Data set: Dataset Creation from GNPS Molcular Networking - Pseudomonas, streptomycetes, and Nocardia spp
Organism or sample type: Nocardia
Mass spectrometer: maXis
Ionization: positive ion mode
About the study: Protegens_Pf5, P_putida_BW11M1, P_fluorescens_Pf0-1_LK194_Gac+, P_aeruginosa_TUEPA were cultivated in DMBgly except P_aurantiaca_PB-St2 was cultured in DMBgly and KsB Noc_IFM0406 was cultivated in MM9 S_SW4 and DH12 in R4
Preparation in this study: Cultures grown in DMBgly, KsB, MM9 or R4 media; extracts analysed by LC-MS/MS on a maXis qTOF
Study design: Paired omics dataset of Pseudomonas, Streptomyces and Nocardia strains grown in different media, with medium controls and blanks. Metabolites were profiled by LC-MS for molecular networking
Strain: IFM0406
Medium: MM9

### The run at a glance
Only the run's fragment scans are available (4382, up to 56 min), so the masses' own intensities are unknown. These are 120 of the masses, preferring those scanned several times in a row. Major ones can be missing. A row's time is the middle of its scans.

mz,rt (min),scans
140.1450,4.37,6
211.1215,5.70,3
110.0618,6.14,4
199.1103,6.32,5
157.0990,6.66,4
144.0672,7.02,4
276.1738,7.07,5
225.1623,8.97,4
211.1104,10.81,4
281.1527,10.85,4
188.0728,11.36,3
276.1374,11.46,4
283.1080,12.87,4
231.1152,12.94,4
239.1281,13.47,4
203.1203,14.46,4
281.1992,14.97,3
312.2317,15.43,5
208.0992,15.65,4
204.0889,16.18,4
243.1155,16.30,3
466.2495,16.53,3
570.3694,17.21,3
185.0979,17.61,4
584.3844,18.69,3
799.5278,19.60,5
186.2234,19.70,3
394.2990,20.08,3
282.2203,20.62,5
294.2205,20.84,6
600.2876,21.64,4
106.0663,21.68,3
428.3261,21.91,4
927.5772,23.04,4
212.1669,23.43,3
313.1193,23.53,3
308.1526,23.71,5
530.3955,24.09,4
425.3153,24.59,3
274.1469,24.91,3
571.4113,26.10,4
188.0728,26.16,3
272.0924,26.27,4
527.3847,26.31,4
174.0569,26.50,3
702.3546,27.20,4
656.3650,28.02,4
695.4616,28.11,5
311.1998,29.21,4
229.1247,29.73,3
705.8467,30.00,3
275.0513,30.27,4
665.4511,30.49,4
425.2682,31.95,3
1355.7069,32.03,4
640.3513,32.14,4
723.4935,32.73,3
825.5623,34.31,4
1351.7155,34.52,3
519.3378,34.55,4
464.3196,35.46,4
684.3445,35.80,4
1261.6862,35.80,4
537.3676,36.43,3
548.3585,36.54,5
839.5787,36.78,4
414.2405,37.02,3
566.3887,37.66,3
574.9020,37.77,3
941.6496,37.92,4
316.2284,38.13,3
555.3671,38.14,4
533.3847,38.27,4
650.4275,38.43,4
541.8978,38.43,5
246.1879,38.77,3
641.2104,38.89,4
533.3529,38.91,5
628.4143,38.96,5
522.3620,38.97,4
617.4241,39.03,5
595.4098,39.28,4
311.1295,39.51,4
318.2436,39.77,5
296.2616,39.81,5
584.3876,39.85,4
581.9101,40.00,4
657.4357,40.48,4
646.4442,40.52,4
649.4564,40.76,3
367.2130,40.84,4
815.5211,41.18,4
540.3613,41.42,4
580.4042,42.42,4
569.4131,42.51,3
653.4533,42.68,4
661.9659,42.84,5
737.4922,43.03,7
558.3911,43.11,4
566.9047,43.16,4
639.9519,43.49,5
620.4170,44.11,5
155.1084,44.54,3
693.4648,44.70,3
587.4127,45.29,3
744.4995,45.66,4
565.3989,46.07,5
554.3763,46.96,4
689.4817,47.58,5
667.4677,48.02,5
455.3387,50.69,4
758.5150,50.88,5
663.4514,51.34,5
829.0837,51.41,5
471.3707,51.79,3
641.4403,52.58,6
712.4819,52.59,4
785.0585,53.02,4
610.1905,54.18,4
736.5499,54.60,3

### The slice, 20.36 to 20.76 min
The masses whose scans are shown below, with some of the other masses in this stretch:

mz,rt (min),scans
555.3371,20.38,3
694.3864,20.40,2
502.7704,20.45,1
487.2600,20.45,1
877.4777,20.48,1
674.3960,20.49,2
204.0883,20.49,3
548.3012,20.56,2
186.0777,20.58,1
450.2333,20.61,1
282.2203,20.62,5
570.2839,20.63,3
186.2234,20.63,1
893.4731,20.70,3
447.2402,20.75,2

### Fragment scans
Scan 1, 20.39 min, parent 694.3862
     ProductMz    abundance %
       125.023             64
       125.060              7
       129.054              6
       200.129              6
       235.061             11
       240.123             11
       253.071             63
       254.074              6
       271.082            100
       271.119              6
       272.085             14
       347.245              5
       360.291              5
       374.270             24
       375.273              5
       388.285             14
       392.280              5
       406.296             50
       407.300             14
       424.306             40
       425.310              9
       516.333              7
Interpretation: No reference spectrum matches. Tentative formulas, best first: C36H56NO12+, score 0.17.

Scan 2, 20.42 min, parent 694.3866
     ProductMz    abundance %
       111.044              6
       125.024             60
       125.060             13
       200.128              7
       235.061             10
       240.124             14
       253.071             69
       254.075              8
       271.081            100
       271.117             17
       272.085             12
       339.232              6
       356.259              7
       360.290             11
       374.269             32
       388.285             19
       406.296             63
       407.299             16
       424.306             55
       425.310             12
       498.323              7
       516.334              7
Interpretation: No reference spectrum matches. Tentative formulas, best first: C36H56NO12+, score 0.36.

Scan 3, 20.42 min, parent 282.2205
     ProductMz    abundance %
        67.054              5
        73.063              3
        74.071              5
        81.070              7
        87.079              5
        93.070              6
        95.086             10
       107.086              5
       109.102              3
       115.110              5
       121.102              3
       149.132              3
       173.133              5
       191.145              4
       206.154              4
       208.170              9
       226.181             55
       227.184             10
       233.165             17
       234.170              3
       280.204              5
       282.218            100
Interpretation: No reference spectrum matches. Tentative formulas, best first: C15H28N3O2+, score 0.88. The first would be C15H27N3O2 as [M+H]+. By mass alone: 107.086 C8H11+, 95.086 C7H11+, 93.070 C7H9+, 81.070 C6H9+, 67.054 C5H7+.

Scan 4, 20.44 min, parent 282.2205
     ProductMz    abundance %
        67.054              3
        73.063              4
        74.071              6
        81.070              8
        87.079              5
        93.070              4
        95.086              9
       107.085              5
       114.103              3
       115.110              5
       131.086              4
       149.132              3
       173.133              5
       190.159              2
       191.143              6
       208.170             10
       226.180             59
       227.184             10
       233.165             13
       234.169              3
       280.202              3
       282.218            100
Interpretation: Ion formula probably C15H28N3O2+. This scan alone may not settle the call. (p = 0.68)

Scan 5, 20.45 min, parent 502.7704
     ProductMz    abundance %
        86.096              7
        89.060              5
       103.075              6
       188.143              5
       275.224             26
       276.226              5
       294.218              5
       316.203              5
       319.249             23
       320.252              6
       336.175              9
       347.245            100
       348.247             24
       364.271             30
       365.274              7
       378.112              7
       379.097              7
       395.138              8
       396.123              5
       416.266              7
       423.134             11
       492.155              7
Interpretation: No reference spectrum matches. Formula: undetermined. By mass alone: 89.060 C4H9O2+, 86.096 C5H12N+.

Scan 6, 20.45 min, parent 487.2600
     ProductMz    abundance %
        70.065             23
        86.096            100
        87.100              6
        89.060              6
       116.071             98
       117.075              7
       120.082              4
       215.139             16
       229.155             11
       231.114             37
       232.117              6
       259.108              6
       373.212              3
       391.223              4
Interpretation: Ion formula probably C25H35N4O6+. (p = 0.66).
Chance of each structure for C25H34N4O6 [M+H]+:
14% CC(C)CC(NC(=O)C(Cc1ccccc1)NC(=O)C1CCC(=O)N1)C(=O)N1CCCC1C(=O)O (in silico)
86% other

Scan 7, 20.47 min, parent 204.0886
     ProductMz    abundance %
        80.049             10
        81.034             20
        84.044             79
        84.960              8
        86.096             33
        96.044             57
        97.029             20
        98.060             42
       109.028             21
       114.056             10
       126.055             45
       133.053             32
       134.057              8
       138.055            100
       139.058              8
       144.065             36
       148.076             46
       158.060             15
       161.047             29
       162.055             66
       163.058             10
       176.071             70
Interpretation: [M+H-H2O]+ of C8H15NO6; a weak lead is N-acetylglucosamine, CC(=O)NC1C(O)OC(CO)C(O)C1O or something close to it. (p = 0.55).
Chance of each structure:
21% N-acetylglucosamine, CC(=O)NC1C(O)OC(CO)C(O)C1O as [M+H-H2O]+
6% CC1=NC2C(O1)OC(CO)C(O)C2O as [M+H]+
3% 2-Acetamidoglucal, CC(=O)NC1=COC(CO)C(O)C1O as [M+H]+
70% other

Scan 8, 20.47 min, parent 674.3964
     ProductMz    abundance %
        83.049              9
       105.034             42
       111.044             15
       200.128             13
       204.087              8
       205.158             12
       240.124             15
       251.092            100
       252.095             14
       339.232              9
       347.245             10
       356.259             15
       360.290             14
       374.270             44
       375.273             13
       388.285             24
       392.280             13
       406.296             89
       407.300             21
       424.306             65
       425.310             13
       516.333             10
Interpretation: Ion formula probably C37H56NO10+. (p = 0.59)

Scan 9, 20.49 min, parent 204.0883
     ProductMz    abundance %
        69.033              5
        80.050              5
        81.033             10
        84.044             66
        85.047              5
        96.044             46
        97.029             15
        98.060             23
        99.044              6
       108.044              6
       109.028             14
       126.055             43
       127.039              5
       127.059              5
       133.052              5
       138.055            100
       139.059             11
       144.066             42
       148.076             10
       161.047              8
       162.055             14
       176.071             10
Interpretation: [M+H-H2O]+ of C8H15NO6; probably N-acetylglucosamine, CC(=O)NC1C(O)OC(CO)C(O)C1O or a near isomer. (p = 0.71). Class: Organooxygen compounds.
Chance of each structure:
14% N-acetylglucosamine, CC(=O)NC1C(O)OC(CO)C(O)C1O as [M+H-H2O]+
12% N-Acetyl-D-Mannosamine, CC(=O)NC(C=O)C(O)C(O)C(O)CO as [M+H-H2O]+
10% CC(=O)NC1C2OCC(O2)C(O)C1O as [M+H]+
4% CC(=O)NC1C(O)C(O)OC(CO)C1O as [M+H-H2O]+
60% other

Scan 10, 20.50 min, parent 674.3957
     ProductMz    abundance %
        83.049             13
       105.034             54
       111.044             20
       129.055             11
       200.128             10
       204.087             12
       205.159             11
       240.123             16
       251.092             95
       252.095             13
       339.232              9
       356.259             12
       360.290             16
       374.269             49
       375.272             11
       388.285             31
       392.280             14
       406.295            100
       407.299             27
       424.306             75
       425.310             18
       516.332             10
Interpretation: Ion formula probably C37H56NO10+. (p = 0.59)

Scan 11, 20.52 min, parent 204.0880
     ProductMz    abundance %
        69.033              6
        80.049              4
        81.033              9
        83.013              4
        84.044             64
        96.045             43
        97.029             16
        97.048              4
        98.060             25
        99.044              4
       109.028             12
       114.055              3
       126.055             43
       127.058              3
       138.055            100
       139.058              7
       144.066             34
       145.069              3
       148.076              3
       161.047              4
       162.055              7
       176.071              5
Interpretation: The ion is C8H14NO5+. (p = 0.98) Class: Organooxygen compounds. This scan alone may not settle the call.

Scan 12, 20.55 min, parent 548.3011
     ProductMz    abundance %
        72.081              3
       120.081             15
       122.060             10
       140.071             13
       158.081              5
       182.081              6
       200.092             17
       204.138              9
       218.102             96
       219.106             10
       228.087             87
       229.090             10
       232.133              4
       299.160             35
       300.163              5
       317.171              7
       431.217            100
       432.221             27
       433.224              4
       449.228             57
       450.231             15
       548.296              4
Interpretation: [M+H]+ of C28H41N3O8; a weak lead is Detoxin D1, CCC(C)C(=O)NC(Cc1ccccc1)C(=O)OC(CC(=O)O)C1C(OC(C)=O)CCN1C(=O)C(N)C(C)C or something close to it. (p = 0.50). Class: Peptidomimetics.
Chance of each structure for C28H41N3O8 [M+H]+:
27% Detoxin D1, CCC(C)C(=O)NC(Cc1ccccc1)C(=O)OC(CC(=O)O)C1C(OC(C)=O)CCN1C(=O)C(N)C(C)C
19% CCCC(N)C(=O)N1CCC(OC(C)=O)C1C(CC(=O)O)OC(=O)C(Cc1ccccc1)NC(=O)C(C)CC
54% other

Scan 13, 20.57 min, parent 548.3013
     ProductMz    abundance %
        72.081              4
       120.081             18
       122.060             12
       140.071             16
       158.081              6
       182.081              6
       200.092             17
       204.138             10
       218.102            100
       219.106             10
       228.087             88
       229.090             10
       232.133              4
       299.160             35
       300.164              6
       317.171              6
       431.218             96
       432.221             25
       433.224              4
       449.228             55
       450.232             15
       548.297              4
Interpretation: [M+H]+ of C28H41N3O8; a weak lead is Detoxin D1, CCC(C)C(=O)NC(Cc1ccccc1)C(=O)OC(CC(=O)O)C1C(OC(C)=O)CCN1C(=O)C(N)C(C)C or something close to it. (p = 0.50). Class: Peptidomimetics.
Chance of each structure for C28H41N3O8 [M+H]+:
27% Detoxin D1, CCC(C)C(=O)NC(Cc1ccccc1)C(=O)OC(CC(=O)O)C1C(OC(C)=O)CCN1C(=O)C(N)C(C)C
19% CCCC(N)C(=O)N1CCC(OC(C)=O)C1C(CC(=O)O)OC(=O)C(Cc1ccccc1)NC(=O)C(C)CC
54% other

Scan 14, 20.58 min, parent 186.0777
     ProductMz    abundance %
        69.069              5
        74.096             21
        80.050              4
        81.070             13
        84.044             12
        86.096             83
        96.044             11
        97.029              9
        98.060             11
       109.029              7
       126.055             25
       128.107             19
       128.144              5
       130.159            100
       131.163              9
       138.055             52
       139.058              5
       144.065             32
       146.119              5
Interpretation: Ion C8H12NO4+, likely [M+H]+ of C8H11NO4; structure open. (p = 0.87)

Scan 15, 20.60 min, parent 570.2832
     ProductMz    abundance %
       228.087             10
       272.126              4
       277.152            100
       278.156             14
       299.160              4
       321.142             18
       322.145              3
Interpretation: Appears at about the same time as scan 12, and the two masses fit one molecule, C28H41N3O8, as [M+H]+ there and [M+Na]+ here. So this ion is probably C28H41N3NaO8+.
Chance of each structure for C28H41N3O8 [M+Na]+:
46% Detoxin D1, CCC(C)C(=O)NC(Cc1ccccc1)C(=O)OC(CC(=O)O)C1C(OC(C)=O)CCN1C(=O)C(N)C(C)C
16% CCCC(N)C(=O)N1CCC(OC(C)=O)C1C(CC(=O)O)OC(=O)C(Cc1ccccc1)NC(=O)C(C)CC
38% other

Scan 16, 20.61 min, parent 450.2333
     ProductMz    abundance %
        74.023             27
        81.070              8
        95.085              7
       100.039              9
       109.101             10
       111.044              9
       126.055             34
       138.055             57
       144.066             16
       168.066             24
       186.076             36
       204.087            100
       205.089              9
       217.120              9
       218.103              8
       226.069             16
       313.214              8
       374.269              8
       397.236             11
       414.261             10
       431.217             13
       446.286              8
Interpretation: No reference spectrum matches. Formula: undetermined. By mass alone: 144.066 C6H10NO3+, 109.101 C8H13+, 100.039 C4H6NO2+, 81.070 C6H9+, 74.023 C2H4NO2+.

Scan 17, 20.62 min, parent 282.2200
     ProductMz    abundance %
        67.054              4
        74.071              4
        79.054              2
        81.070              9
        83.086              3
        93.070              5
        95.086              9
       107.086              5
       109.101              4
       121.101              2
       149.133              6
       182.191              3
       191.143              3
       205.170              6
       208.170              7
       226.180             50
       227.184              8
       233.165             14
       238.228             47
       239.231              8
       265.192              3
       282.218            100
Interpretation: Ion formula probably C15H28N3O2+. (p = 0.77)

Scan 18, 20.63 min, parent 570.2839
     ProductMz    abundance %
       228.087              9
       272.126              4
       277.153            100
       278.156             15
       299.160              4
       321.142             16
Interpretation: Elutes with scan 12, and together they fit one molecule, C28H41N3O8, as [M+H]+ there and [M+Na]+ here. So this ion is probably C28H41N3NaO8+.
Chance of each structure for C28H41N3O8 [M+Na]+:
46% Detoxin D1, CCC(C)C(=O)NC(Cc1ccccc1)C(=O)OC(CC(=O)O)C1C(OC(C)=O)CCN1C(=O)C(N)C(C)C
16% CCCC(N)C(=O)N1CCC(OC(C)=O)C1C(CC(=O)O)OC(=O)C(Cc1ccccc1)NC(=O)C(C)CC
38% other

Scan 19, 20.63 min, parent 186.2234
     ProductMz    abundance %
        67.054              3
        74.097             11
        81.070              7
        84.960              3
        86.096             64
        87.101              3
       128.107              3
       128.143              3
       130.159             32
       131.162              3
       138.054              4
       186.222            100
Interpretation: The ion is C12H28N+. (p = 1.00) Class: Organonitrogen compounds.

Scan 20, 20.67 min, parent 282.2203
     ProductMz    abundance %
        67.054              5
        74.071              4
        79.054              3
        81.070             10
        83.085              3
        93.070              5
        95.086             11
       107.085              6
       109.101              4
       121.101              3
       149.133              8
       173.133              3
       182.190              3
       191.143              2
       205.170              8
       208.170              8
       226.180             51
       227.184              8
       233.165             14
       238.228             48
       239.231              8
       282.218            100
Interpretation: Ion formula probably C15H28N3O2+. (p = 0.77)

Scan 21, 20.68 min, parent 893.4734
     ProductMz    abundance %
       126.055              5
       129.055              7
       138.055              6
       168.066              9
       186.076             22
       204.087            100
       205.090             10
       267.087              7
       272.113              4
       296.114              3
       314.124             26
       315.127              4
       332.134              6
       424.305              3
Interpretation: [M+H]+ of C45H68N2O16; a weak lead is Brasilicardin A, COC(CC1C(C)=CCC2C1(C)CCC1C(C)(C)C(O)C(OC3OC(C)C(OC(=O)c4cccc(O)c4)C(OC4OC(CO)C(O)C(O)C4NC(C)=O)C3O)CC12C)C(N)C(=O)O or something close to it. (p = 0.51). Class: Steroids and steroid derivatives.
Chance of each structure for C45H68N2O16 [M+H]+:
25% Brasilicardin A, COC(CC1C(C)=CCC2C1(C)CCC1C(C)(C)C(O)C(OC3OC(C)C(OC(=O)c4cccc(O)c4)C(OC4OC(CO)C(O)C(O)C4NC(C)=O)C3O)CC12C)C(N)C(=O)O
75% other

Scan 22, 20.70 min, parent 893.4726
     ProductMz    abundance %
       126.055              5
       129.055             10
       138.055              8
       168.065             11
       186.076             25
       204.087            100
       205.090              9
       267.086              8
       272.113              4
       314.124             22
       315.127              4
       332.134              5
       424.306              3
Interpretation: [M+H]+ of C45H68N2O16; a weak lead is Brasilicardin A, COC(CC1C(C)=CCC2C1(C)CCC1C(C)(C)C(O)C(OC3OC(C)C(OC(=O)c4cccc(O)c4)C(OC4OC(CO)C(O)C(O)C4NC(C)=O)C3O)CC12C)C(N)C(=O)O or something close to it. (p = 0.51). Class: Steroids and steroid derivatives.
Chance of each structure for C45H68N2O16 [M+H]+:
25% Brasilicardin A, COC(CC1C(C)=CCC2C1(C)CCC1C(C)(C)C(O)C(OC3OC(C)C(OC(=O)c4cccc(O)c4)C(OC4OC(CO)C(O)C(O)C4NC(C)=O)C3O)CC12C)C(N)C(=O)O
75% other

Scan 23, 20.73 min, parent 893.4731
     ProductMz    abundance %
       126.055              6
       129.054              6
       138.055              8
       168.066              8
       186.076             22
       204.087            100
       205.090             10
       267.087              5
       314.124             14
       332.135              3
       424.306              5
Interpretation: [M+H]+ of C45H68N2O16; a weak lead is Brasilicardin A, COC(CC1C(C)=CCC2C1(C)CCC1C(C)(C)C(O)C(OC3OC(C)C(OC(=O)c4cccc(O)c4)C(OC4OC(CO)C(O)C(O)C4NC(C)=O)C3O)CC12C)C(N)C(=O)O or something close to it. (p = 0.51). Class: Steroids and steroid derivatives.
Chance of each structure for C45H68N2O16 [M+H]+:
25% Brasilicardin A, COC(CC1C(C)=CCC2C1(C)CCC1C(C)(C)C(O)C(OC3OC(C)C(OC(=O)c4cccc(O)c4)C(OC4OC(CO)C(O)C(O)C4NC(C)=O)C3O)CC12C)C(N)C(=O)O
75% other

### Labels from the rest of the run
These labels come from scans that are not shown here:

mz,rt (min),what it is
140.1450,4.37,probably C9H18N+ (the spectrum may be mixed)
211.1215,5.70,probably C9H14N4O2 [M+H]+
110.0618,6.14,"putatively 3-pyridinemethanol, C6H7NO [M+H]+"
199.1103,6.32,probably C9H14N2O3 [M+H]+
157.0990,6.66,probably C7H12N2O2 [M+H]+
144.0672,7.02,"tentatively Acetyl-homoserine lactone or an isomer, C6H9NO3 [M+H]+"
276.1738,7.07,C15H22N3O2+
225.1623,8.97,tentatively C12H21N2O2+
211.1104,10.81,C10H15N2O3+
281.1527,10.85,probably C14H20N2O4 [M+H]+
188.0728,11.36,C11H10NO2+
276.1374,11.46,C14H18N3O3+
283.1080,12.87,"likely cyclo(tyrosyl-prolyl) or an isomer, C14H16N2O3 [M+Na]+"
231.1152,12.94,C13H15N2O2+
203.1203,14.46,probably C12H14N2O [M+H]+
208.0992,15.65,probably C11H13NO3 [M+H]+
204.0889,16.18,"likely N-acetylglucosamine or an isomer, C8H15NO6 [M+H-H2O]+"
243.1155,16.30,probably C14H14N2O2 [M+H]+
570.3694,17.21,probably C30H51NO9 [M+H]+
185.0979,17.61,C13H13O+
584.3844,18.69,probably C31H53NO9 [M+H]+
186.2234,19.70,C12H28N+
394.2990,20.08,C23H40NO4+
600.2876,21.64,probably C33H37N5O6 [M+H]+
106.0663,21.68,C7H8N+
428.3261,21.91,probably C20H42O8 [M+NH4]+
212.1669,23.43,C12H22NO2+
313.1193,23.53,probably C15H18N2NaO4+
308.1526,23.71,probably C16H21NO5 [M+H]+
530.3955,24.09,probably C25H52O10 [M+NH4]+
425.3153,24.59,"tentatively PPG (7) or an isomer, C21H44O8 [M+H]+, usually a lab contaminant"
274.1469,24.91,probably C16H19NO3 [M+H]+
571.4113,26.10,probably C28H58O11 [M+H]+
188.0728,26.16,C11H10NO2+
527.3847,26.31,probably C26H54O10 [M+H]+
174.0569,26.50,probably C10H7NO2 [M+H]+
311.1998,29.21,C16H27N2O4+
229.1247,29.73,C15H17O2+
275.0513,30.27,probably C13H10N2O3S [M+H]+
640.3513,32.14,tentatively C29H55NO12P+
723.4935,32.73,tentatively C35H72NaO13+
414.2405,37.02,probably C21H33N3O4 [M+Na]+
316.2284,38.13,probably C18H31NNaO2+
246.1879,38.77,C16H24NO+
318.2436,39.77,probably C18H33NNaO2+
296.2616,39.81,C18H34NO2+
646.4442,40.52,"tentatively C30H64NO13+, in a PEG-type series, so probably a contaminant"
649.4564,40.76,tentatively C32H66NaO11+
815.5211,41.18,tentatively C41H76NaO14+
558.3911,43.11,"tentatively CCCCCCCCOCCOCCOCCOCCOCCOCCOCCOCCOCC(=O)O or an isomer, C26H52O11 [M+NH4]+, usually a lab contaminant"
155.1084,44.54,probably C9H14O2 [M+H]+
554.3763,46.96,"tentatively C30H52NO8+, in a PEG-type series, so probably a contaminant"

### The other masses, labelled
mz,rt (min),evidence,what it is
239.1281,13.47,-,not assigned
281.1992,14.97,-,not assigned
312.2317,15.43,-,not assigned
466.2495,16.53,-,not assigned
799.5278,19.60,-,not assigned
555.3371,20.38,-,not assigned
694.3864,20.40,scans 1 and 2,not assigned
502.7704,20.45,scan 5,not assigned
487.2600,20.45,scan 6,tentatively C25H35N4O6+
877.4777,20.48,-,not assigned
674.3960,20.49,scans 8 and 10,tentatively C37H56NO10+
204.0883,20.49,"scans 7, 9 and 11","likely N-acetylglucosamine or an isomer, C8H15NO6 [M+H-H2O]+"
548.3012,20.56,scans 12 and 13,"tentatively Detoxin D1 or an isomer, C28H41N3O8 [M+H]+"
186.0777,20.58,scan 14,probably C8H11NO4 [M+H]+
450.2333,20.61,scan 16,not assigned
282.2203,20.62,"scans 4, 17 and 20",tentatively C15H28N3O2+
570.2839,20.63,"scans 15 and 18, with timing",probably [M+Na]+ of the molecule that gives 548.3012 (tentatively Detoxin D1 or an isomer)
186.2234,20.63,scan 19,C12H28N+
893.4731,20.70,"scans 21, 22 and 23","tentatively Brasilicardin A or an isomer, C45H68N2O16 [M+H]+"
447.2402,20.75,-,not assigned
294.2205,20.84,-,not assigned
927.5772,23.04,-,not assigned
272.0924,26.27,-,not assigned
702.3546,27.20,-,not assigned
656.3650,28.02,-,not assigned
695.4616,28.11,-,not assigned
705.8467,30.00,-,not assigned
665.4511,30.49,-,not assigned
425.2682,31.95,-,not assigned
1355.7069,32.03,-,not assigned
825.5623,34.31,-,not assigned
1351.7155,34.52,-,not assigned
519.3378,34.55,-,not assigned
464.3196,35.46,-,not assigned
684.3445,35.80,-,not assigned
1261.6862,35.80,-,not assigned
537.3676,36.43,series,"likely an ethoxylated polymer, one of a series 44.026 Da apart in neutral mass"
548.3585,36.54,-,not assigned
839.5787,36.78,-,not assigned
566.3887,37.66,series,"likely an ethoxylated polymer, one of a series 44.026 Da apart in neutral mass"
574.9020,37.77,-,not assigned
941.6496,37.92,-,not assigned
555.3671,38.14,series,"likely an ethoxylated polymer, one of a series 44.026 Da apart in neutral mass"
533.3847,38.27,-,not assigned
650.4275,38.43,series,"likely an ethoxylated polymer, one of a series 44.026 Da apart in neutral mass"
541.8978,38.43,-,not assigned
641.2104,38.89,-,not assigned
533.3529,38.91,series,"likely an ethoxylated polymer, one of a series 44.026 Da apart in neutral mass"
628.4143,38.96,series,"likely an ethoxylated polymer, one of a series 44.026 Da apart in neutral mass"
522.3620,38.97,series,"likely an ethoxylated polymer, one of a series 44.026 Da apart in neutral mass"
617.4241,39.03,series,"likely an ethoxylated polymer, one of a series 44.026 Da apart in neutral mass"
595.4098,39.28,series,"likely an ethoxylated polymer, one of a series 44.026 Da apart in neutral mass"
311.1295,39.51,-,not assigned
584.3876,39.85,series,"likely an ethoxylated polymer, one of a series 44.026 Da apart in neutral mass"
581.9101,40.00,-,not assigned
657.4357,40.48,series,"likely an ethoxylated polymer, one of a series 44.026 Da apart in neutral mass"
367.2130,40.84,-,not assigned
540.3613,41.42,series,"likely an ethoxylated polymer, one of a series 44.026 Da apart in neutral mass"
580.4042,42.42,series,"likely an ethoxylated polymer, one of a series 44.026 Da apart in neutral mass"
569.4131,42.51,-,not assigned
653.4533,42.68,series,"likely an ethoxylated polymer, one of a series 44.026 Da apart in neutral mass"
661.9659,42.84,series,"likely an ethoxylated polymer, one of a series 44.026 Da apart in neutral mass"
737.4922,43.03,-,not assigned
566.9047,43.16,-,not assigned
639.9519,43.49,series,"likely an ethoxylated polymer, one of a series 44.026 Da apart in neutral mass"
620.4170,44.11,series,"likely an ethoxylated polymer, one of a series 44.026 Da apart in neutral mass"
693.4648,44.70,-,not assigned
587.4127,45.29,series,"likely an ethoxylated polymer, one of a series 44.026 Da apart in neutral mass"
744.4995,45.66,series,"likely an ethoxylated polymer, one of a series 44.026 Da apart in neutral mass"
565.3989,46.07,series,"likely an ethoxylated polymer, one of a series 44.026 Da apart in neutral mass"
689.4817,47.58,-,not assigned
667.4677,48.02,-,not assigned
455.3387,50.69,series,"likely an ethoxylated polymer, one of a series 44.026 Da apart in neutral mass"
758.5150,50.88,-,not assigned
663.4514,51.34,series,"likely an ethoxylated polymer, one of a series 44.026 Da apart in neutral mass"
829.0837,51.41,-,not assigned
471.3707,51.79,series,"likely an ethoxylated polymer, one of a series 44.026 Da apart in neutral mass"
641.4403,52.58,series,"likely an ethoxylated polymer, one of a series 44.026 Da apart in neutral mass"
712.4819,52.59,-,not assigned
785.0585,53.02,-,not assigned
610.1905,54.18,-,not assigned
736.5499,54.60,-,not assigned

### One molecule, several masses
- At 20.56 min, 2 masses probably come from one molecule, tentatively Detoxin D1 or an isomer (C28H41N3O8): 548.3012 [M+H]+ and 570.2839 [M+Na]+.